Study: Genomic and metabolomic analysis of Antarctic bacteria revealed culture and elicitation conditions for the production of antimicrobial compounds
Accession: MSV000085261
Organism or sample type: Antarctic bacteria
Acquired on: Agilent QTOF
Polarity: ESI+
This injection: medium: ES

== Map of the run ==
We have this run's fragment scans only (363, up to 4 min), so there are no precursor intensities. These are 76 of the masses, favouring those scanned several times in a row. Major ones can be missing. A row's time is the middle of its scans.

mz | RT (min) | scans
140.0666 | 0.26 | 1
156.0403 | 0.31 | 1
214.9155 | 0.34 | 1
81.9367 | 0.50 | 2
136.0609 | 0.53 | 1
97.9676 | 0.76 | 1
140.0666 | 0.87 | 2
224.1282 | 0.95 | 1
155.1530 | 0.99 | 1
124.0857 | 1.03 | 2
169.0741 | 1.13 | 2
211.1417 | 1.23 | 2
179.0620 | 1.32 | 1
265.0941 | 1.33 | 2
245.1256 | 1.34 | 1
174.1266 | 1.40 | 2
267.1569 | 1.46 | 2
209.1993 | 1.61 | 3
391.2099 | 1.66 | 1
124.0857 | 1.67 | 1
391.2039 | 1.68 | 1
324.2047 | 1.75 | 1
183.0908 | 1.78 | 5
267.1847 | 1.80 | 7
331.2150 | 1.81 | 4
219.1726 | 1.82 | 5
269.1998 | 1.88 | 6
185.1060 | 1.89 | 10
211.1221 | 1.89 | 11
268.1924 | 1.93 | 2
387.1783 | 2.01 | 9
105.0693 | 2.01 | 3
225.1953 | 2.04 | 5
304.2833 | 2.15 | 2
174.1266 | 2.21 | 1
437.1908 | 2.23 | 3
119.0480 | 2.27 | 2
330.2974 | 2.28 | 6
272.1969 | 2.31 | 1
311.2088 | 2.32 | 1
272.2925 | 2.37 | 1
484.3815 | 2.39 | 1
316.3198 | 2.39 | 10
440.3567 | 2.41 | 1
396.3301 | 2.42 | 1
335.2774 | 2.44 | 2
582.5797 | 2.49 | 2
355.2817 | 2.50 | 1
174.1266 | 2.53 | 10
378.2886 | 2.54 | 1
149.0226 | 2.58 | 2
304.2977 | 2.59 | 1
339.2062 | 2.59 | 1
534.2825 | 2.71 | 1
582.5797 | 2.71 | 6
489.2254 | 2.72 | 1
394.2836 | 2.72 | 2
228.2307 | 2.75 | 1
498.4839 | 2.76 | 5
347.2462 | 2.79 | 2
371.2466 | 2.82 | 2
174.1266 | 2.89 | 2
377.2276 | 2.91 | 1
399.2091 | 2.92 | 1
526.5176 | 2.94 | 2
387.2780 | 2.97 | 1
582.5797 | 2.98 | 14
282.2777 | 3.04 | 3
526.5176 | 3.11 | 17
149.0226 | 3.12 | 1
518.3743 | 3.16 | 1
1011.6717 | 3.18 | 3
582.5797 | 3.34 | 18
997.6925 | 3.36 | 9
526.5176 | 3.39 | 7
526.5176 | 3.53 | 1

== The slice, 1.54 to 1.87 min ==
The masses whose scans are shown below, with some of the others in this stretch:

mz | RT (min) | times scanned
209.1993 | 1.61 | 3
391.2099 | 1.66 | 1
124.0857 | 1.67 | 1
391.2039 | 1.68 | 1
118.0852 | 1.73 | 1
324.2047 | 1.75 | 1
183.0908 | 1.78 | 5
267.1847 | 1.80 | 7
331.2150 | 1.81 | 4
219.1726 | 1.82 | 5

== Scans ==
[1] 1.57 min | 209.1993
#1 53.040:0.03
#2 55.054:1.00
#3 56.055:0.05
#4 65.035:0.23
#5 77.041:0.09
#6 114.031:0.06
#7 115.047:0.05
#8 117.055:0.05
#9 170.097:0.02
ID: The ion is C13H25N2+. This scan alone may not settle the call.
Ranked candidates for C13H24N2 [M+H]+: N,N'-dicyclohexylmethanimidamide, C(=NC1CCCCC1)NC1CCCCC1: 12%; none of these: 88%
Assigned peaks: 55.054 = C4H7+

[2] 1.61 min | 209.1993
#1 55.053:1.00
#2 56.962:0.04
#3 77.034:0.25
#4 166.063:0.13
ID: Ion formula probably C13H25N2+.
Assigned peaks: 55.053 = C4H7+

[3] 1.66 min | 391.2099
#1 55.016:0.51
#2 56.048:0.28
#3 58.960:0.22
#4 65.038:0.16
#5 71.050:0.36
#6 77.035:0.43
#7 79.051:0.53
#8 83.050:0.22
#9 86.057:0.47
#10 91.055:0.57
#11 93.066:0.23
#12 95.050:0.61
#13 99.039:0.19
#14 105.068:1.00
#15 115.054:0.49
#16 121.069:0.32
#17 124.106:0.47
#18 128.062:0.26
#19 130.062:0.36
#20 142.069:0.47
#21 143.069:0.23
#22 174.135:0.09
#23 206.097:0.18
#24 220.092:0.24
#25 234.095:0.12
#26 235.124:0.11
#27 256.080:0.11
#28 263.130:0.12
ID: Ion formula probably C22H31O6+.

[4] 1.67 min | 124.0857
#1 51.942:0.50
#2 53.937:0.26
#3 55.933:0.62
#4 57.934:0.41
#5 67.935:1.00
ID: Reads as inorganic or metal-containing ion. This scan alone may not settle the call.

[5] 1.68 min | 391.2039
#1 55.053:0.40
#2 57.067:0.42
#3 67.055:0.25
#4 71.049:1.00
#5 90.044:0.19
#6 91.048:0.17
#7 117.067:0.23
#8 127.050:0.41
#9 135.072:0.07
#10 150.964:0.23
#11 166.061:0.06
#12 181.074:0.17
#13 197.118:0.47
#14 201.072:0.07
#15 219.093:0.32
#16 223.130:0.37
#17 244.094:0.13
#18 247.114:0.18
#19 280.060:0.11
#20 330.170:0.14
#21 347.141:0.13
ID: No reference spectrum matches. No formula scored well. By mass alone: 67.055 C5H7+, 55.053 C4H7+.

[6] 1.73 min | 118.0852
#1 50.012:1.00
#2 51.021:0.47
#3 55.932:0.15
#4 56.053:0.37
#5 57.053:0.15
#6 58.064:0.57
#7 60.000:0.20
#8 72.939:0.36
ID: The ion is C5H12NO2+. This scan alone may not settle the call. Much of the strong signal is not assigned to this ion.

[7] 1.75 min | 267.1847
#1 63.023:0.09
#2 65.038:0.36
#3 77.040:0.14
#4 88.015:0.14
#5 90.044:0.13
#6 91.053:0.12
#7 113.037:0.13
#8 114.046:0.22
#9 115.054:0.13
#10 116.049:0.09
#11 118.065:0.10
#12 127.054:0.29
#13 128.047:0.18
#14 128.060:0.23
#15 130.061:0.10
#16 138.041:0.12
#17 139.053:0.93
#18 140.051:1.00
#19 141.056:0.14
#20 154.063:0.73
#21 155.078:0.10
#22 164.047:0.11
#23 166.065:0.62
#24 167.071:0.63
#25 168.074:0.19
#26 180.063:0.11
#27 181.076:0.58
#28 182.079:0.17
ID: Likely calcium adduct ion: CaC14H29NO+.

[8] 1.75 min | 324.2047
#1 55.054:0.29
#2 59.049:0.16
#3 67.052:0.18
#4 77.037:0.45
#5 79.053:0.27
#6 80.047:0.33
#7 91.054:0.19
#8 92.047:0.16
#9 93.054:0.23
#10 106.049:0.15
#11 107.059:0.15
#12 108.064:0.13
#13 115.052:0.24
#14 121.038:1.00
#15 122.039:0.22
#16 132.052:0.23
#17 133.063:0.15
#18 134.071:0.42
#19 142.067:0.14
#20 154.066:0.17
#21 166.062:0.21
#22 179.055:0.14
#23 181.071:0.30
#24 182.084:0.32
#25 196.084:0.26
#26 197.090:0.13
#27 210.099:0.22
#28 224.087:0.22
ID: Ion C20H26N3O+, likely [M+H]+ of C20H25N3O; structure open. This scan alone may not settle the call.
Assigned peaks: 154.066 = C11H8N+; 134.071 = C7H8N3+; 121.038 = C6H5N2O+; 107.059 = C6H7N2+; 91.054 = C7H7+; 79.053 = C6H7+; 77.037 = C6H5+; 59.049 = C3H7O+; 55.054 = C4H7+

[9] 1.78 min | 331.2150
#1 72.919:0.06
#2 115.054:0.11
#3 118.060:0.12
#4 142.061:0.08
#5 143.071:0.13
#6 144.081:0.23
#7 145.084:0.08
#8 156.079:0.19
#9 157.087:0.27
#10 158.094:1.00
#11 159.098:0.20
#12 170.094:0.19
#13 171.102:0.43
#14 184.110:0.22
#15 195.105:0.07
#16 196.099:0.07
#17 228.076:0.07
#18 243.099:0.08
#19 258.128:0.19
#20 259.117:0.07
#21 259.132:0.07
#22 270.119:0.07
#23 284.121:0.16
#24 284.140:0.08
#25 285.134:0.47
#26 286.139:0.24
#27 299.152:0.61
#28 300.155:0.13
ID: [M]+ of C23H27N2; best candidate, uncertain: CN1C(=CC2=[N+](C)c3ccccc3C2(C)C)C(C)(C)c2ccccc21.
Ranked candidates for C23H27N2 [M]+: CN1C(=CC2=[N+](C)c3ccccc3C2(C)C)C(C)(C)c2ccccc21: 59%; none of these: 41%
Assigned peaks: 258.128 = C19H16N+ (C4H11N lost); 184.110 = C13H14N+; 170.094 = C12H12N+; 158.094 = C11H12N+; 156.079 = C11H10N+; 144.081 = C10H10N+; 115.054 = C9H7+

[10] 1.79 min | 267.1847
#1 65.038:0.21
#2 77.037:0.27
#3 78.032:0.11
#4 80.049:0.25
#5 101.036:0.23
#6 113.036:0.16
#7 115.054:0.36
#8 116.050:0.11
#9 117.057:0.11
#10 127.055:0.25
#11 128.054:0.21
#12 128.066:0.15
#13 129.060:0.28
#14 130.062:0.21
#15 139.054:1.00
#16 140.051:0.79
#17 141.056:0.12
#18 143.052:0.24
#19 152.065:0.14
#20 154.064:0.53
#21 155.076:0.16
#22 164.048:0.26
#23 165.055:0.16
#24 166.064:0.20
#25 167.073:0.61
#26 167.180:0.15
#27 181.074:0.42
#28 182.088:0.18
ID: Likely calcium adduct ion: CaC14H29NO+.

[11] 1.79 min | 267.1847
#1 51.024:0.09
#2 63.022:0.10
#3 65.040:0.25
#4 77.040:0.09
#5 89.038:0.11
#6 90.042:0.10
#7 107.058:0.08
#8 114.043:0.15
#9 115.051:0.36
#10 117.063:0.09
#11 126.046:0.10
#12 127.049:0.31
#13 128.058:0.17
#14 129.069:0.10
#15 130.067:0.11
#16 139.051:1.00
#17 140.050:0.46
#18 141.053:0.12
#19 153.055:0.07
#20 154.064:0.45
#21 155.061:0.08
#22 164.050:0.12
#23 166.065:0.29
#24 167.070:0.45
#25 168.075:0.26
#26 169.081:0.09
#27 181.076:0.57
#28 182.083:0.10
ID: Likely calcium adduct ion: CaC14H29NO+.

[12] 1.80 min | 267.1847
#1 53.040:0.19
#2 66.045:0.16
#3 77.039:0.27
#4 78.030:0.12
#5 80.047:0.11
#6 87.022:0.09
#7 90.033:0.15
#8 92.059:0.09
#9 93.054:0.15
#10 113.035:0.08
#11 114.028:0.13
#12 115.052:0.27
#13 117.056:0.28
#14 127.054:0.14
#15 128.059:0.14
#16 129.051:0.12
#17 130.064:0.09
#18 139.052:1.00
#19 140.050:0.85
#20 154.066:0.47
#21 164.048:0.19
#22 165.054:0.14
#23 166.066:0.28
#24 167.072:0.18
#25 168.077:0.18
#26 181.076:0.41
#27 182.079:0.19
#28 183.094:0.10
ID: Likely calcium adduct ion: CaC14H29NO+.

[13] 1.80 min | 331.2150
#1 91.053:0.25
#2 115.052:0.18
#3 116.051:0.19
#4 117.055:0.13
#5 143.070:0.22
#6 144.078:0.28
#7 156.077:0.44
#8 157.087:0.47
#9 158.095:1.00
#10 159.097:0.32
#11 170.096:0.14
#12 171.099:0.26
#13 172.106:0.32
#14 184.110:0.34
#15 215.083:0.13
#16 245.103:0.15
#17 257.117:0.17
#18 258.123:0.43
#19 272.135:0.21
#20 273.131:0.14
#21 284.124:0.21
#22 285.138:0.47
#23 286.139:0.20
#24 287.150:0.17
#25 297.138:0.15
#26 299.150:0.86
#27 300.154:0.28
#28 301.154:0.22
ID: Ion formula probably C23H27N2+. This scan alone may not settle the call. Much of the strong signal is not assigned to this ion.

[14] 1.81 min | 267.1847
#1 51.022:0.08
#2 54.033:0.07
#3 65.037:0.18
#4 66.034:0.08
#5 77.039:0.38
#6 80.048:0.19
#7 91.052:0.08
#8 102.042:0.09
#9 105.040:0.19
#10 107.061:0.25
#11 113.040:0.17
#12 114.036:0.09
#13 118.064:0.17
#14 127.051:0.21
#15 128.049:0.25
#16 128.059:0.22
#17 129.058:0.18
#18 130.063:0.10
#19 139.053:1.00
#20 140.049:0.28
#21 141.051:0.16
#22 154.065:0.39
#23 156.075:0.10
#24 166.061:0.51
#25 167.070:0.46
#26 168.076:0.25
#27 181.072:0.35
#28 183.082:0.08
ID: Likely calcium adduct ion: CaC14H29NO+.

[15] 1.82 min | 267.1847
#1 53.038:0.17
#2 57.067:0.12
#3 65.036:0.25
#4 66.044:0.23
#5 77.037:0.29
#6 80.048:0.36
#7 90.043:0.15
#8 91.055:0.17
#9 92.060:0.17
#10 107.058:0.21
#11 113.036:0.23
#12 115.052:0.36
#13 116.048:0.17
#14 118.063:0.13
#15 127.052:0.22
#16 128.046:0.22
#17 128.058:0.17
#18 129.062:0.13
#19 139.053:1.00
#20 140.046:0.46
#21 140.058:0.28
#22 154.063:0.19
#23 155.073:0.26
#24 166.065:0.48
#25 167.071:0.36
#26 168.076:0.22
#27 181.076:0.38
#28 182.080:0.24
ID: Likely calcium adduct ion: CaC14H29NO+.

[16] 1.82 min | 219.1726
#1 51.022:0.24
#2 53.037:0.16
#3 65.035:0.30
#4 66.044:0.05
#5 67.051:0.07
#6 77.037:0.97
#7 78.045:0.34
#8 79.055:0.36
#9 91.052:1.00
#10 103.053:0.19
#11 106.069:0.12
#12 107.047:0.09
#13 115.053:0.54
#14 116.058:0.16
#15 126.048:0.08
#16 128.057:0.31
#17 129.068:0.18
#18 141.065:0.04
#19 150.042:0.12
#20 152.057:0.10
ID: Ion C15H23O+, likely [M+H]+ of C15H22O; structure open. This scan alone may not settle the call.
Assigned peaks: 115.053 = C9H7+; 103.053 = C8H7+; 79.055 = C6H7+; 77.037 = C6H5+; 53.037 = C4H5+; 51.022 = C4H3+

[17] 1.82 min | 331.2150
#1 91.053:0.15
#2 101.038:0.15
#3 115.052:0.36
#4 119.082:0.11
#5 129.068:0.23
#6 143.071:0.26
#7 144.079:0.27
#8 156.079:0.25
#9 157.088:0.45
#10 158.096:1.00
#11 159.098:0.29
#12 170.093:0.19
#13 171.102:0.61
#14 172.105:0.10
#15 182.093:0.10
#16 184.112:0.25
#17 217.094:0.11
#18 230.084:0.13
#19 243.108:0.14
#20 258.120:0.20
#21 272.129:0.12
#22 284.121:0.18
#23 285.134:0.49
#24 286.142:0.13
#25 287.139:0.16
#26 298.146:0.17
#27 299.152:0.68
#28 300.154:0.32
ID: [M]+ of C23H27N2; best candidate, uncertain: CN1C(=CC2=[N+](C)c3ccccc3C2(C)C)C(C)(C)c2ccccc21. Much of the strong signal is not assigned to this ion.

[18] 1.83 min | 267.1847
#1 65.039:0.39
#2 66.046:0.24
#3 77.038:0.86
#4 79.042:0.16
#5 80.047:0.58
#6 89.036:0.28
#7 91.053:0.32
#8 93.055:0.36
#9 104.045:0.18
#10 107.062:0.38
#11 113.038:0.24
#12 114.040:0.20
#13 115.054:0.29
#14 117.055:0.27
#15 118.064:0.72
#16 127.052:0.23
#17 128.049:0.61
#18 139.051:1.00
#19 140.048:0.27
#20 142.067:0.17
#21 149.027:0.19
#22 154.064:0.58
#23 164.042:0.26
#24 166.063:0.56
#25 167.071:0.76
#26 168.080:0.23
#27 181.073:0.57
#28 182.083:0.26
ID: Ion formula probably C18H23N2+.
Ranked candidates for C18H22N2 [M+H]+: 1-N-cyclohexyl-4-N-phenylbenzene-1,4-diamine, c1ccc(Nc2ccc(NC3CCCCC3)cc2)cc1: 7%; 4-N-cyclohexyl-4-N-phenylbenzene-1,4-diamine, Nc1ccc(N(c2ccccc2)C2CCCCC2)cc1: 4%; none of these: 89%
Assigned peaks: 168.080 = C12H10N+ (C6H13N lost); 154.064 = C11H8N+; 140.048 = C10H6N+; 128.049 = C9H6N+; 118.064 = C8H8N+; 115.054 = C9H7+; 113.038 = C9H5+; 107.062 = C6H7N2+; 91.053 = C7H7+; 77.038 = C6H5+; 65.039 = C5H5+

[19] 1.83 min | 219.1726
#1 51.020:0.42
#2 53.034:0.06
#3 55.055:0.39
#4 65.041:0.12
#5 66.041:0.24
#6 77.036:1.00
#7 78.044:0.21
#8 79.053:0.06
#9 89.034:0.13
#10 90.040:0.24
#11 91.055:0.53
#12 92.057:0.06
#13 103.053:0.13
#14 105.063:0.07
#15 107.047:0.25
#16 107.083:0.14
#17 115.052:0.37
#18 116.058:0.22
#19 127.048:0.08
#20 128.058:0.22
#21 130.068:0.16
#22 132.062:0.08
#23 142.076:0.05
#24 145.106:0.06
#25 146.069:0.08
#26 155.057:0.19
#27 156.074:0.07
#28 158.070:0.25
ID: The ion is C15H23O+. This scan alone may not settle the call. Much of the strong signal is not assigned to this ion.

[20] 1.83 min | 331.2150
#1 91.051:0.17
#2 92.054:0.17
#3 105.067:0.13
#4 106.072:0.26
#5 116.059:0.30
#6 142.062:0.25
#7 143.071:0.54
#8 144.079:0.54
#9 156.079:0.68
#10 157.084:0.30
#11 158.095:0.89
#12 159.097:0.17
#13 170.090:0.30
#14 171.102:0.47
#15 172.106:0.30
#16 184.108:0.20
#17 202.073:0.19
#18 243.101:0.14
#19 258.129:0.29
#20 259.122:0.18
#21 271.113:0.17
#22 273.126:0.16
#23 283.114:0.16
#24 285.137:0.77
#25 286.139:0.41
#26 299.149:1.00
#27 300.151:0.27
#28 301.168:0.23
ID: Ion formula probably C23H27N2+. Much of the strong signal is not assigned to this ion.

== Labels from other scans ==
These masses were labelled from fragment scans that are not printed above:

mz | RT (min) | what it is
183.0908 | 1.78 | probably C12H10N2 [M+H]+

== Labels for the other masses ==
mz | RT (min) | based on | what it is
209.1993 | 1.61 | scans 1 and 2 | probably C13H25N2+
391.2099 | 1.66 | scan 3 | tentatively C22H31O6+
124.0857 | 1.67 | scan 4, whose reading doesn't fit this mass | not assigned
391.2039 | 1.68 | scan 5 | not assigned
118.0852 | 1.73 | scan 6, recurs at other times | probably C5H12NO2+ (the spectrum may be mixed) (perhaps background, or a peak's tail)
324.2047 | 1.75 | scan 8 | probably C20H25N3O [M+H]+
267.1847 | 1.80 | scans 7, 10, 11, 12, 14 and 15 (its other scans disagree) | probably a calcium adduct ion
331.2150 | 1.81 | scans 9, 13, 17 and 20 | tentatively CN1C(=CC2=[N+](C)c3ccccc3C2(C)C)C(C)(C)c2ccccc21, C23H27N2 [M]+, usually a lab contaminant
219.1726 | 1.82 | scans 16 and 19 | probably C15H22O [M+H]+